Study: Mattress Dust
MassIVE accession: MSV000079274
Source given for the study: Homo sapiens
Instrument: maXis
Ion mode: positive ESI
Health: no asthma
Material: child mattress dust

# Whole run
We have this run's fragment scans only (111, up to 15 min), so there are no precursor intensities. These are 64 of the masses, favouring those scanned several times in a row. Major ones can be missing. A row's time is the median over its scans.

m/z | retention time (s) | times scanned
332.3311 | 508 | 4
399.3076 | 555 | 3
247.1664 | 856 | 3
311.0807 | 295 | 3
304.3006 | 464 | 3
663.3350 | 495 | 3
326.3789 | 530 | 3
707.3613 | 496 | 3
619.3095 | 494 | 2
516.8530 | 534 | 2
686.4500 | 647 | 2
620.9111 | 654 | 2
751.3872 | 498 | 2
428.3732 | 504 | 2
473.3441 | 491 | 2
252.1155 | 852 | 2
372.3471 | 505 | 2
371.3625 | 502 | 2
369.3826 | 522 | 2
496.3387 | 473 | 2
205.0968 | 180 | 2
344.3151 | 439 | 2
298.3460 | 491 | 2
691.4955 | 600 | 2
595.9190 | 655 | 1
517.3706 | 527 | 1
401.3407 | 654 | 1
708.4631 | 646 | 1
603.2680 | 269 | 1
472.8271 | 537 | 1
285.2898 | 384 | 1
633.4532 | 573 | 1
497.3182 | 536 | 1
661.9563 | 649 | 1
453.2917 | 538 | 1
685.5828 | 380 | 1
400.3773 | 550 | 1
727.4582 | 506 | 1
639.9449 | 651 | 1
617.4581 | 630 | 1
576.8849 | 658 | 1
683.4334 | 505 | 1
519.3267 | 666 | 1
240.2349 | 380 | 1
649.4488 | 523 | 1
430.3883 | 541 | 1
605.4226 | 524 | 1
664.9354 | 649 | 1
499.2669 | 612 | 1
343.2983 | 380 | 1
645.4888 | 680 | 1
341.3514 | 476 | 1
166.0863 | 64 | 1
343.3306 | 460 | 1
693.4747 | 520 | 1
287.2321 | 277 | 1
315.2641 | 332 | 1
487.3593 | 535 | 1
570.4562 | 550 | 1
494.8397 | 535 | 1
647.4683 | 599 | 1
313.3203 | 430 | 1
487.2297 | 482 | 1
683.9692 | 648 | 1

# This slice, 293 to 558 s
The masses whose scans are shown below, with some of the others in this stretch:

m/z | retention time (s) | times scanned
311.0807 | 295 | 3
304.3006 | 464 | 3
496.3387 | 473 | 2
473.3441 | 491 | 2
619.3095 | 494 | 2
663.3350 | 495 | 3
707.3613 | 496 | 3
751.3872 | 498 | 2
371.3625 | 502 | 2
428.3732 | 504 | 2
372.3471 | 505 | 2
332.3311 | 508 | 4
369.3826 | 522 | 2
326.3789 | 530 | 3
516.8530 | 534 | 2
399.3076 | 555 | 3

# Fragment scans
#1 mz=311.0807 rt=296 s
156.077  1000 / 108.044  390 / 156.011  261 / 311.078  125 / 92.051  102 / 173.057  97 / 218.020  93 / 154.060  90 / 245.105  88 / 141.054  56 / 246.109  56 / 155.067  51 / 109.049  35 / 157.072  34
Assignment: [M+H]+ of C12H14N4O4S, probably Sulfadimethoxine, COc1cc(NS(=O)(=O)c2ccc(N)cc2)nc(OC)n1. Class: Benzene and substituted derivatives.
Candidates for C12H14N4O4S [M+H]+, with the chance of each: Sulfadimethoxine, COc1cc(NS(=O)(=O)c2ccc(N)cc2)nc(OC)n1, p=0.78; sulphamoprine, COc1cc(OC)nc(NS(=O)(=O)c2ccc(N)cc2)n1, p=0.09; Sulfadoxine, COc1ncnc(NS(=O)(=O)c2ccc(N)cc2)c1OC, p=0.05; not listed, p=0.08
Peak formulas, by exact mass: m/z 311.078 precursor; m/z 245.105 C12H13N4O2+ (loss of H2O2S); m/z 173.057 C6H9N2O4+ (loss of C6H6N2S); m/z 156.077 C6H10N3O2+ (*Nc1cc(OC)nc(OC)n1); m/z 156.011 C6H6NO2S+ (*S(=O)(=O)c1ccc(N)cc1); m/z 154.060 C6H8N3O2+ (*Nc1cc(OC)nc(OC)n1); m/z 141.054 C7H9O3+ (loss of C5H6N4OS); m/z 108.044 C6H6NO+; m/z 92.051 C6H6N+ (*c1ccc(N)cc1)

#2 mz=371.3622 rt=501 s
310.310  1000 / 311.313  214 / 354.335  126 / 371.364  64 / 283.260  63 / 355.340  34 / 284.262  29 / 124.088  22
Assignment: C22H47N2O2+; most likely C22H46N2O2 as [M+H]+. No structure assigned.
Peak formulas, by exact mass: m/z 371.364 precursor; m/z 354.335 C22H44NO2+ (loss of NH3); m/z 310.310 C20H40NO+ (loss of C2H7NO); m/z 283.260 C18H35O2+ (loss of C4H12N2)

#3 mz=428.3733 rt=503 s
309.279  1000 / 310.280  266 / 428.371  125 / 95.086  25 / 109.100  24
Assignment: [M]+ of C25H50NO4; a weak lead is CCCCCCCCC=CCCCCCCCC(=O)OCC[N+](C)(CCO)CCO or something close to it.
Peak formulas, by exact mass: m/z 428.371 precursor; m/z 309.279 C20H37O2+ (loss of C5H13NO2)

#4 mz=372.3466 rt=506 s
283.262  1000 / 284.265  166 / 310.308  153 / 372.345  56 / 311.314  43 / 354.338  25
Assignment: C22H46NO3+; most likely C22H45NO3 as [M+H]+. No structure assigned.
Candidates for C22H46NO3 [M]+, with the chance of each: 2-hexadecanoyloxyethyl-(2-hydroxyethyl)-dimethylazanium, CCCCCCCCCCCCCCCC(=O)OCC[N+](C)(C)CCO, p=0.11; not listed, p=0.89
Peak formulas, by exact mass: m/z 372.345 precursor; m/z 310.308 C20H40NO+ (loss of C2H6O2); m/z 283.262 C18H35O2+ (loss of C4H11NO)

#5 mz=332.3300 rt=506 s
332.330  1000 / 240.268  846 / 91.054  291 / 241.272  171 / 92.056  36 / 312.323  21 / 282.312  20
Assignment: [M]+ of C23H42N; a weak lead is dodecyl-[(4-ethylphenyl)methyl]-dimethylazanium, CCCCCCCCCCCC[N+](C)(C)Cc1ccc(CC)cc1 or something close to it. A better scan would help confirm this.
Peak formulas, by exact mass: m/z 332.330 precursor; m/z 240.268 C16H34N+ (loss of C7H8); m/z 91.054 C7H7+

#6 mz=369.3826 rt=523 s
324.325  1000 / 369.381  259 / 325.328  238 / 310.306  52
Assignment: [M+H]+ of C23H48N2O; probably Stearamidopropyl dimethylamine, CCCCCCCCCCCCCCCCCC(=O)NCCCN(C)C or a near isomer. Class: Fatty Acyls.
Peak formulas, by exact mass: m/z 369.381 precursor; m/z 324.325 C21H42NO+ (loss of C2H7N)

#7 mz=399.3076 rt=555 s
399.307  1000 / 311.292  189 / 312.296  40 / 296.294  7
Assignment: [M+Na]+ of C21H44O5; a weak lead is 2-[2-[2-(2-tridecan-7-yloxyethoxy)ethoxy]ethoxy]ethanol, CCCCCCC(CCCCCC)OCCOCCOCCOCCO or something close to it. Class: Organooxygen compounds. Another ion of the same compound would help confirm this.
Peak formulas, by exact mass: m/z 399.307 precursor; m/z 311.292 C20H39O2+

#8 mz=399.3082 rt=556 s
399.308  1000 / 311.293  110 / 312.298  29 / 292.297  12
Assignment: [M+Na]+ of C21H44O5; a weak lead is 2-[2-[2-(2-tridecan-7-yloxyethoxy)ethoxy]ethoxy]ethanol, CCCCCCC(CCCCCC)OCCOCCOCCOCCO or something close to it. Class: Organooxygen compounds. Another ion of the same compound would help confirm this.
Peak formulas, by exact mass: m/z 399.308 precursor; m/z 311.293 C20H39O2+

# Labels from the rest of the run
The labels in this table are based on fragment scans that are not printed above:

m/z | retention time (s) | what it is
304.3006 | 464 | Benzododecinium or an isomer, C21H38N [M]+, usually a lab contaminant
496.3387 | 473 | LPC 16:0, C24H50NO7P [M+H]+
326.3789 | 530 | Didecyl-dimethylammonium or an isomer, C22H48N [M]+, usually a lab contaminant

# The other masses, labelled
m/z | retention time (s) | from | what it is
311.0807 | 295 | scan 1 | likely Sulfadimethoxine, C12H14N4O4S [M+H]+, often an added standard
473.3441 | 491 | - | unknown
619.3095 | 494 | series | likely a PEG-type polymer or detergent, in a series with steps of C2H4O
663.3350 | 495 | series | likely a PEG-type polymer or detergent, in a series with steps of C2H4O
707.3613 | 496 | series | likely a PEG-type polymer or detergent, in a series with steps of C2H4O
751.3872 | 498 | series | likely a PEG-type polymer or detergent, in a series with steps of C2H4O
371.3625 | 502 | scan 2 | probably C22H46N2O2 [M+H]+
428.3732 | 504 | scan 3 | tentatively CCCCCCCCC=CCCCCCCCC(=O)OCC[N+](C)(CCO)CCO or an isomer, C25H50NO4 [M]+, usually a lab contaminant
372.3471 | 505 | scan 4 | probably C22H45NO3 [M+H]+
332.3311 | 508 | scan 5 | tentatively dodecyl-[(4-ethylphenyl)methyl]-dimethylazanium or an isomer, C23H42N [M]+, usually a lab contaminant
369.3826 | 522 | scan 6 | likely Stearamidopropyl dimethylamine or an isomer, C23H48N2O [M+H]+, usually a lab contaminant
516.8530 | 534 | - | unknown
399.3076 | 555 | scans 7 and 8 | tentatively 2-[2-[2-(2-tridecan-7-yloxyethoxy)ethoxy]ethoxy]ethanol or an isomer, C21H44O5 [M+Na]+, usually a lab contaminant